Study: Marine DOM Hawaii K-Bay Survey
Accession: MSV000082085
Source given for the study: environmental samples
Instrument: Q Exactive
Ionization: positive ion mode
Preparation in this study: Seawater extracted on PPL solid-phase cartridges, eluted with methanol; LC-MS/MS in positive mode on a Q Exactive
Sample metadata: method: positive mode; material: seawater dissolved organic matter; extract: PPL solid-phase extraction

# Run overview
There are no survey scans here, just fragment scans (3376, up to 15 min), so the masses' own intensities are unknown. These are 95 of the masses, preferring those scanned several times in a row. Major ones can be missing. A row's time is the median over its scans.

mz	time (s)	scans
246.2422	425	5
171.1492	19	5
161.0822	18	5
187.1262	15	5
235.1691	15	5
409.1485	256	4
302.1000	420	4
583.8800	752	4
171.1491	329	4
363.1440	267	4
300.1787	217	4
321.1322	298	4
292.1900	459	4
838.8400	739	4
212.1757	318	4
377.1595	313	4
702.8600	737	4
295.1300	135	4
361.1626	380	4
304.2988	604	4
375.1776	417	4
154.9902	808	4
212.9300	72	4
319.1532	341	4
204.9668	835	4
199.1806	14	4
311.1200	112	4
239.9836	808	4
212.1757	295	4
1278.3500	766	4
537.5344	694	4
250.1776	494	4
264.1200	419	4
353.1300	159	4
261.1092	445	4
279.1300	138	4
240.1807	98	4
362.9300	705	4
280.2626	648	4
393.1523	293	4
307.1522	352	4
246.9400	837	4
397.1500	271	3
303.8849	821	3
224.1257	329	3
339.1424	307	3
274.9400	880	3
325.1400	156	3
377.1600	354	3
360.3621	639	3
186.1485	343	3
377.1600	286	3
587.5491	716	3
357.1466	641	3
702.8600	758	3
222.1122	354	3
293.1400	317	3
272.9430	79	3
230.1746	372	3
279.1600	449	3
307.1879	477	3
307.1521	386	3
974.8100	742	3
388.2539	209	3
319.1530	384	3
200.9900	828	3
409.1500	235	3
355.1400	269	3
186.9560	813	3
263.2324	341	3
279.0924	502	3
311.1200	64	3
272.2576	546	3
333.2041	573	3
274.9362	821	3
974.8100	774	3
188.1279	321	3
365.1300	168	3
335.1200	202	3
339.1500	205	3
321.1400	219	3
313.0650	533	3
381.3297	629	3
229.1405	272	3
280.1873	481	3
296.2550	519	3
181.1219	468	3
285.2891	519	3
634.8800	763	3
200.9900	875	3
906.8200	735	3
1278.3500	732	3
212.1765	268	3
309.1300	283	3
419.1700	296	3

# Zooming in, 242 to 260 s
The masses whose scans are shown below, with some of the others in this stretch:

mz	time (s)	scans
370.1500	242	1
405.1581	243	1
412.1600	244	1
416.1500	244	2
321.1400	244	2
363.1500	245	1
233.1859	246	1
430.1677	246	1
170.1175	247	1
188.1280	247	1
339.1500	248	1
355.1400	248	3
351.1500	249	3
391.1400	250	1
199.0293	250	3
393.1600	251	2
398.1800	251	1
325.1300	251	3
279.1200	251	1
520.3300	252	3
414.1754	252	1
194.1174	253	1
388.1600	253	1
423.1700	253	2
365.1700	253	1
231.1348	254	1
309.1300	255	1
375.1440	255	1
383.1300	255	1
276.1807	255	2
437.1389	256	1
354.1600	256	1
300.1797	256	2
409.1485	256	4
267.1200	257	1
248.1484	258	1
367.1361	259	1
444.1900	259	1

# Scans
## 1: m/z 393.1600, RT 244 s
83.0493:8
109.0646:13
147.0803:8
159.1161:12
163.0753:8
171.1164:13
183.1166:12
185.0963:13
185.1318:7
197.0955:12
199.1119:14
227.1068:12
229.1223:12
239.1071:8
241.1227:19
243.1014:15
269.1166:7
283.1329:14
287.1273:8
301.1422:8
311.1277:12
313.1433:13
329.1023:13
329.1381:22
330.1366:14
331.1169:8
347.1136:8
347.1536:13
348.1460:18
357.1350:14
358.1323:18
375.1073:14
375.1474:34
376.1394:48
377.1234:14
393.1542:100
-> Low-mass fragments fit 171.1164 C13H15+, 109.0646 C7H9O+, 83.0493 C5H7O+.

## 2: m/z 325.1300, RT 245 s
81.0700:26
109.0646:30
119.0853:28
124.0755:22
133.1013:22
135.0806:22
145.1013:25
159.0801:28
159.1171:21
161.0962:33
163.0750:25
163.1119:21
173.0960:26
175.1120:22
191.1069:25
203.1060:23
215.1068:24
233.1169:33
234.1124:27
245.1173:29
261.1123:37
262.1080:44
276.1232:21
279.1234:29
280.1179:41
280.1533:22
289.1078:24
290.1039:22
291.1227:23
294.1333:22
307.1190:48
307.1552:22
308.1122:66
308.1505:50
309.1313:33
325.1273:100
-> Probably not a sample metabolite as such: calcium adduct ion, CaC13H23N3O4+.

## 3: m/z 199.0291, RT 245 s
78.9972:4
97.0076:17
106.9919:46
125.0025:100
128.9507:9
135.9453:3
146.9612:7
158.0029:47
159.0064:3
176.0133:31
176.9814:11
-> Reads as inorganic or metal-containing ion. A better scan would help confirm this.

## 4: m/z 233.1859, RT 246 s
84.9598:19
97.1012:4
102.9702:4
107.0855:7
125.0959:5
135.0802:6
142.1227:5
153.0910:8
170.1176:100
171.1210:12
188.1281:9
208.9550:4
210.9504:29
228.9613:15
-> Ion C11H25N2O3+, likely [M+NH4]+ of C11H21NO3; structure open.
Peaks: 97.1012: C7H13+ | 107.0855: C8H11+ | 125.0959: C8H13O+ | 142.1227: C8H16NO+ | 170.1176: C9H16NO2+ | 188.1281: C9H18NO3+
Structure candidates for C11H21NO3 [M+NH4]+, most likely first: ethyl 9-amino-9-oxononanoate, CCOC(=O)CCCCCCCC(N)=O: 0.41 | CN(C)C(=O)CCCCCCCC(=O)O (in silico): 0.03 | other: 0.56

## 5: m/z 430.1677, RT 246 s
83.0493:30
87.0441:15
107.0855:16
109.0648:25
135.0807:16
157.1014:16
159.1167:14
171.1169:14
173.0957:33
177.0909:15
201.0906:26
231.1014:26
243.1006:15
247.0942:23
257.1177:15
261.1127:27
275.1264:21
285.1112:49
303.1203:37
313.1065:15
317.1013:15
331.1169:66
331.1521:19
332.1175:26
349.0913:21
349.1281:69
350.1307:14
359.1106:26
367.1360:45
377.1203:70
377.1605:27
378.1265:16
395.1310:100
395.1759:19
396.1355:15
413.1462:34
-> Ion C19H28NO10+, likely [M+NH4]+ of C19H24O10; structure open.
Peaks: 83.0493: C5H7O+ | 87.0441: C4H7O2+ | 107.0855: C8H11+ | 109.0648: C7H9O+ | 135.0807: C9H11O+ | 157.1014: C12H13+ | 159.1167: C12H15+ | 171.1169: C13H15+ | 173.0957: C12H13O+ | 177.0909: C11H13O2+ | 201.0906: C13H13O2+ | 231.1014: C14H15O3+ | 257.1177: C16H17O3+ | 261.1127: C15H17O4+ | 285.1112: C17H17O4+ | 313.1065: C18H17O5+ | 317.1013: C17H17O6+ | 331.1169: C18H19O6+ | 349.0913: C17H17O8+ | 349.1281: C18H21O7+ | 413.1462: C19H25O10+

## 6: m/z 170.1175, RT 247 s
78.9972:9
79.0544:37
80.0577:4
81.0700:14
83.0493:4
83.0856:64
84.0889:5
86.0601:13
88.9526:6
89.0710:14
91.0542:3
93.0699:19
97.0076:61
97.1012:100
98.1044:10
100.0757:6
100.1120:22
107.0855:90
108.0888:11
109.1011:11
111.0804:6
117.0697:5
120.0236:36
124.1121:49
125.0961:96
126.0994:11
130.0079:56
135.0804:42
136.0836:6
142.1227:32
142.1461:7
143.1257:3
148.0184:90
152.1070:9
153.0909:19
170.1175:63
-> Composition C9H16NO2+; not identified further.
Peaks: 79.0544: C6H7+ | 81.0700: C6H9+ | 83.0856: C6H11+ | 86.0601: C4H8NO+ | 93.0699: C7H9+ | 97.1012: C7H13+ | 100.0757: C5H10NO+ | 100.1120: C6H14N+ | 107.0855: C8H11+ | 109.1011: C8H13+ | 111.0804: C7H11O+ | 117.0697: C9H9+ | 124.1121: C8H14N+ | 125.0961: C8H13O+ | 135.0804: C9H11O+ | 142.1227: C8H16NO+ | 152.1070: C9H14NO+ | 153.0909: C9H13O2+ | 170.1175: C9H16NO2+ precursor

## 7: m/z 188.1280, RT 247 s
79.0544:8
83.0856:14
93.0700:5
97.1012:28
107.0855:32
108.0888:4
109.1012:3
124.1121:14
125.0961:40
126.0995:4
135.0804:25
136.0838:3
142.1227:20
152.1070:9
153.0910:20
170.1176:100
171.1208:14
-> Tentatively 9-amino-9-oxononanoic acid, NC(=O)CCCCCCCC(=O)O (C9H17NO3, [M+H]+). Class: Fatty Acyls.
Peaks: 79.0544: C6H7+ | 83.0856: C6H11+ | 93.0700: C7H9+ | 97.1012: C7H13+ | 107.0855: C8H11+ | 124.1121: C8H14N+ | 125.0961: C8H13O+ | 135.0804: C9H11O+ | 142.1227: C8H16NO+ | 152.1070: C9H14NO+ | 153.0910: C9H13O2+ | 170.1176: C9H16NO2+
Structure candidates for C9H17NO3 [M+H]+, most likely first: 9-amino-9-oxononanoic acid, NC(=O)CCCCCCCC(=O)O: 0.53 | 8-amino-7-oxononanoic acid, CC(N)C(=O)CCCCCC(=O)O: 0.07 | 8-amino-2-methyl-8-oxooctanoic acid, CC(CCCCCC(N)=O)C(=O)O: 0.05 | other: 0.35

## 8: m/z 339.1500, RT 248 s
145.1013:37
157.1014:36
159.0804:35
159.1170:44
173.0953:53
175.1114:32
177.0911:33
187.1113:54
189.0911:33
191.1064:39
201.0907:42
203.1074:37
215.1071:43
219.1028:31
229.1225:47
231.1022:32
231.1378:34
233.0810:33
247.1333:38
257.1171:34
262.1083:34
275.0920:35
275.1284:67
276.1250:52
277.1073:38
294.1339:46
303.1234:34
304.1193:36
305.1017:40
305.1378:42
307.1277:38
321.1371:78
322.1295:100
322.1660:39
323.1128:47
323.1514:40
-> Probably not a sample metabolite as such: calcium adduct ion, CaC13H31O5S+.

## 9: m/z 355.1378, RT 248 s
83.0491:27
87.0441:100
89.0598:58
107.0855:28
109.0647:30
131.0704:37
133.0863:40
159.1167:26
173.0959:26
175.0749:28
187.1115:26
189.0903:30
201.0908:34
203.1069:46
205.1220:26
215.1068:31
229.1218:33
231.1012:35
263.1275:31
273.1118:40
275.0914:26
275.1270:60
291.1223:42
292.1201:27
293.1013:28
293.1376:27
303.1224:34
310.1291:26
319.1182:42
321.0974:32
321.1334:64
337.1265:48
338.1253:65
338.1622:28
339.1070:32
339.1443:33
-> Reads as metal adduct ion.

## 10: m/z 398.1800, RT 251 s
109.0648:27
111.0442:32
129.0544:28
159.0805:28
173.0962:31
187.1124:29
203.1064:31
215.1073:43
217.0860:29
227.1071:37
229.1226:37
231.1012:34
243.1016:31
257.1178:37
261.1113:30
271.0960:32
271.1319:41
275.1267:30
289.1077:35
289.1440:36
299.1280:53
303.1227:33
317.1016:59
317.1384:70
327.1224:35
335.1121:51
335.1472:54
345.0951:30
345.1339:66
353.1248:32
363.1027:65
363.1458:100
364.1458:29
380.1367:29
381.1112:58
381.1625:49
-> Ion C19H28NO8+, likely [M+NH4]+ of C19H24O8; structure open.
Peaks: 109.0648: C7H9O+ | 111.0442: C6H7O2+ | 129.0544: C6H9O3+ | 159.0805: C11H11O+ | 173.0962: C12H13O+ | 187.1124: C13H15O+ | 203.1064: C13H15O2+ | 215.1073: C14H15O2+ | 217.0860: C13H13O3+ | 229.1226: C15H17O2+ | 231.1012: C14H15O3+ | 257.1178: C16H17O3+ | 261.1113: C15H17O4+ | 271.0960: C16H15O4+ | 271.1319: C17H19O3+ | 275.1267: C16H19O4+ | 289.1077: C16H17O5+ | 289.1440: C17H21O4+ | 299.1280: C18H19O4+ | 303.1227: C17H19O5+ | 317.1016: C17H17O6+ | 317.1384: C18H21O5+ | 327.1224: C19H19O5+ | 335.1121: C17H19O7+ | 345.1339: C19H21O6+ | 353.1248: C17H21O8+

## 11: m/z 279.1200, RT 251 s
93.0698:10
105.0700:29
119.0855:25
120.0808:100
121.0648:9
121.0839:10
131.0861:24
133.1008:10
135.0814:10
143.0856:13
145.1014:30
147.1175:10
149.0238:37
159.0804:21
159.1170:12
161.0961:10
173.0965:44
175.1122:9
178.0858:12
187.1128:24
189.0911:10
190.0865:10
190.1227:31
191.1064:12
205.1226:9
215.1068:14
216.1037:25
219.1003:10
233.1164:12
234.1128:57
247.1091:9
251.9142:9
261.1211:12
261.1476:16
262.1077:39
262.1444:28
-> Losses from the precursor: C2H4O2 to 219.1003. Low-mass fragments fit 147.1175 C11H15+, 143.0856 C11H11+, 133.1008 C10H13+, 121.0648 C8H9O+, 120.0808 C8H10N+, 119.0855 C9H11+, 105.0700 C8H9+, 93.0698 C7H9+.

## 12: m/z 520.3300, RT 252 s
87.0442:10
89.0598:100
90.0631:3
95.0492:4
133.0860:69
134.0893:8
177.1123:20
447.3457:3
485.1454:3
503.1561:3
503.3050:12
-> C22H46O12, seen as [M+NH4]+. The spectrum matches undecaethylene glycol, OCCOCCOCCOCCOCCOCCOCCOCCOCCOCCOCCO (MSI level 2). (Organooxygen compounds).
Peaks: 87.0442: C4H7O2+ | 89.0598: C4H9O2+ (piece *CCOCCO) | 133.0860: C6H13O3+ (piece *CCOCCOCCO) | 177.1123: C8H17O4+ (piece *CCOCCOCCOCCO) | 503.3050: C22H47O12+

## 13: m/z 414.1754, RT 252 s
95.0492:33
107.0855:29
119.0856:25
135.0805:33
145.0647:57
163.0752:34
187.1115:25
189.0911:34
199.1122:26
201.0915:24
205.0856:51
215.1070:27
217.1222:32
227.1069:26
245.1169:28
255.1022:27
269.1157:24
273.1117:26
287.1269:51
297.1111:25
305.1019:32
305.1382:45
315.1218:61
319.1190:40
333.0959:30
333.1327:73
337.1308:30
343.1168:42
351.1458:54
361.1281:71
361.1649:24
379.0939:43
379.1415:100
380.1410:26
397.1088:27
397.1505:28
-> Ion C19H28NO9+, likely [M+NH4]+ of C19H24O9; structure open.
Peaks: 95.0492: C6H7O+ | 107.0855: C8H11+ | 119.0856: C9H11+ | 135.0805: C9H11O+ | 145.0647: C10H9O+ | 163.0752: C10H11O2+ | 187.1115: C13H15O+ | 189.0911: C12H13O2+ | 199.1122: C14H15O+ | 201.0915: C13H13O2+ | 205.0856: C12H13O3+ | 215.1070: C14H15O2+ | 217.1222: C14H17O2+ | 227.1069: C15H15O2+ | 245.1169: C15H17O3+ | 255.1022: C16H15O3+ | 273.1117: C16H17O4+ | 287.1269: C17H19O4+ | 297.1111: C18H17O4+ | 305.1019: C16H17O6+ | 305.1382: C17H21O5+ | 315.1218: C18H19O5+ | 319.1190: C17H19O6+ | 333.0959: C17H17O7+ | 333.1327: C18H21O6+ | 343.1168: C19H19O6+ | 361.1281: C19H21O7+ | 397.1505: C19H25O9+

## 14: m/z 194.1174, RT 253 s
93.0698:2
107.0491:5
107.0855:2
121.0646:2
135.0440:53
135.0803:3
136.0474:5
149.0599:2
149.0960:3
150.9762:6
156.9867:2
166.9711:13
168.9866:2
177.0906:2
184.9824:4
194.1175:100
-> Composition C11H16NO2+; not identified further.
Peaks: 107.0491: C7H7O+ | 135.0440: C8H7O2+ | 135.0803: C9H11O+ | 149.0960: C10H13O+ | 194.1175: C11H16NO2+ precursor

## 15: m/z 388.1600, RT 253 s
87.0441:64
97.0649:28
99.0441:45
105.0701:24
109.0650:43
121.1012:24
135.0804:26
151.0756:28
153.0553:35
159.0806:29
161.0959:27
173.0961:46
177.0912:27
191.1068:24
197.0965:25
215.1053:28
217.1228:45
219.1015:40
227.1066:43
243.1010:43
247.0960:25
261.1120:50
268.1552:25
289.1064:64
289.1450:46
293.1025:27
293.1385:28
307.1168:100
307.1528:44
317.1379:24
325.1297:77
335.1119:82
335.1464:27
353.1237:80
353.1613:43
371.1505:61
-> Best ion formula, uncertain: C17H26NO9+.
Peaks: 87.0441: C4H7O2+ | 97.0649: C6H9O+ | 99.0441: C5H7O2+ | 105.0701: C8H9+ | 109.0650: C7H9O+ | 121.1012: C9H13+ | 135.0804: C9H11O+ | 151.0756: C9H11O2+ | 153.0553: C8H9O3+ | 159.0806: C11H11O+ | 161.0959: C11H13O+ | 173.0961: C12H13O+ | 177.0912: C11H13O2+ | 191.1068: C12H15O2+ | 197.0965: C14H13O+ | 217.1228: C14H17O2+ | 219.1015: C13H15O3+ | 227.1066: C15H15O2+ | 243.1010: C15H15O3+ | 247.0960: C14H15O4+ | 261.1120: C15H17O4+ | 268.1552: C14H22NO4+ | 289.1064: C16H17O5+ | 293.1025: C15H17O6+ | 293.1385: C16H21O5+ | 307.1168: C16H19O6+ | 325.1297: C16H21O7+ | 335.1119: C17H19O7+ | 353.1237: C17H21O8+
Structure candidates for C17H22O9 [M+NH4]+, most likely first: O=COC1CCC(C(=O)C2CCC(C(=O)O)C(C(=O)O)C2)CC1OC=O: 0.14 | other: 0.86

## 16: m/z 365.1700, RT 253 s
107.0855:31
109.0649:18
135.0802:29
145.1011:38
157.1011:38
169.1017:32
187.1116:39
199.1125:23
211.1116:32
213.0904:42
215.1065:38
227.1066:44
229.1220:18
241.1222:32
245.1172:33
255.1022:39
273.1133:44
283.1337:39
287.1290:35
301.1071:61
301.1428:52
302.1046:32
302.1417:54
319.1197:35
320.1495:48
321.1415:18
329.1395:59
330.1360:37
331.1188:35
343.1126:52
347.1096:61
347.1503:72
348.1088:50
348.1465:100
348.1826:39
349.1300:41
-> Losses from the precursor: CH3NO to 320.1495. Low-mass fragments fit 169.1017 C13H13+, 157.1011 C12H13+, 145.1011 C11H13+, 109.0649 C7H9O+, 107.0855 C8H11+.

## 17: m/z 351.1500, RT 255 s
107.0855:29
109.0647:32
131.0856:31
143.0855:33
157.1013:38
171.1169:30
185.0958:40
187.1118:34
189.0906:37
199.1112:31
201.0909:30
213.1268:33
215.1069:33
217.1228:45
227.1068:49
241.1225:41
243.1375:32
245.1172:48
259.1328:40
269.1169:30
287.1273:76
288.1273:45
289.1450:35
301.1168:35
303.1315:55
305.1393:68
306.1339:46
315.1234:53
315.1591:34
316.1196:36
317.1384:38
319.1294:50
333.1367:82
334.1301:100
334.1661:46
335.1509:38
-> Probably not a sample metabolite as such: calcium adduct ion, CaC14H31O5S+.

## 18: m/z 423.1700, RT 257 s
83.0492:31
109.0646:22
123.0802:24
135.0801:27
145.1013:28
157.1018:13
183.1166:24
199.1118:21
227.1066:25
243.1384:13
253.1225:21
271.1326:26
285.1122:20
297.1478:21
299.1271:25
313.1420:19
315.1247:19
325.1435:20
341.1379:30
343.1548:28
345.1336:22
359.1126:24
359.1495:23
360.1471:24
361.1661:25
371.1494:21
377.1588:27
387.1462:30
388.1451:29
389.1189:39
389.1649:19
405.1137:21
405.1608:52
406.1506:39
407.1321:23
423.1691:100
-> Probably not a sample metabolite as such: calcium adduct ion, CaC17H34NO6Cl+.

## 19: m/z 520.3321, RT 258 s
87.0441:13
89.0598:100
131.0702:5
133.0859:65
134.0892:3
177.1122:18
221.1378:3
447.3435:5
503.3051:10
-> Level 2: undecaethylene glycol | C22H46O12 | [M+NH4]+ | C(CO)OCCOCCOCCOCCOCCOCCOCCOCCOCCOCCO. Belongs to Organooxygen compounds.
Peaks: 87.0441: C4H7O2+ | 89.0598: C4H9O2+ (piece *CCOCCO) | 131.0702: C6H11O3+ | 133.0859: C6H13O3+ (piece *CCOCCOCCO) | 177.1122: C8H17O4+ (piece *CCOCCOCCOCCO) | 221.1378: C10H21O5+ (piece *CCOCCOCCOCCOCCO) | 503.3051: C22H47O12+

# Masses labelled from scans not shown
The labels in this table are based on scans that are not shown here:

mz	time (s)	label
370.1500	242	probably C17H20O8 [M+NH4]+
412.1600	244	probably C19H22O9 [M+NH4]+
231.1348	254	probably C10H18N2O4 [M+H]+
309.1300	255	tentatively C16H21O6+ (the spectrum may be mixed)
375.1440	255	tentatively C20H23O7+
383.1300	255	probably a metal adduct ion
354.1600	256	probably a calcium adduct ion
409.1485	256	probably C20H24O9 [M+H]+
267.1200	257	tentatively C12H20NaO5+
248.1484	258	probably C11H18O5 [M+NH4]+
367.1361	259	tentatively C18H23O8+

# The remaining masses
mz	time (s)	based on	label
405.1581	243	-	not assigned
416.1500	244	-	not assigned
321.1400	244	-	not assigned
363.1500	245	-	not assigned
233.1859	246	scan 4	probably C11H21NO3 [M+NH4]+
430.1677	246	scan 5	probably C19H24O10 [M+NH4]+
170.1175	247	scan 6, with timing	probably [M+H-H2O]+ of the molecule that gives 188.1280 (tentatively 9-amino-9-oxononanoic acid)
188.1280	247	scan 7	tentatively 9-amino-9-oxononanoic acid, C9H17NO3 [M+H]+
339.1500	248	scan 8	probably a calcium adduct ion
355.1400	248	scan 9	probably a metal adduct ion
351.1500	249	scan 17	probably a calcium adduct ion
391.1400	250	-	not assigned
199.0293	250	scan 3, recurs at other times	probably an inorganic or metal-containing ion (perhaps background, or a peak's tail)
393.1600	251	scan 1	not assigned
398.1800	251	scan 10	probably C19H24O8 [M+NH4]+
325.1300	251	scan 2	probably a calcium adduct ion
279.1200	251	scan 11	not assigned
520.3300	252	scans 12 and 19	putatively undecaethylene glycol, C22H46O12 [M+NH4]+, usually a lab contaminant
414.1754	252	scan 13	probably C19H24O9 [M+NH4]+
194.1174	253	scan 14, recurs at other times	C11H16NO2+ (perhaps background, or a peak's tail)
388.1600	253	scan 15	tentatively C17H26NO9+
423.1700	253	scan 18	probably a calcium adduct ion
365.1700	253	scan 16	not assigned
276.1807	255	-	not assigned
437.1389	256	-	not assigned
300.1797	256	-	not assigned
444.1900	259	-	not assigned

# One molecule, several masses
- At 247 s, 2 masses probably come from one molecule, tentatively 9-amino-9-oxononanoic acid (C9H17NO3): 188.1280 [M+H]+ and 170.1175 [M+H-H2O]+.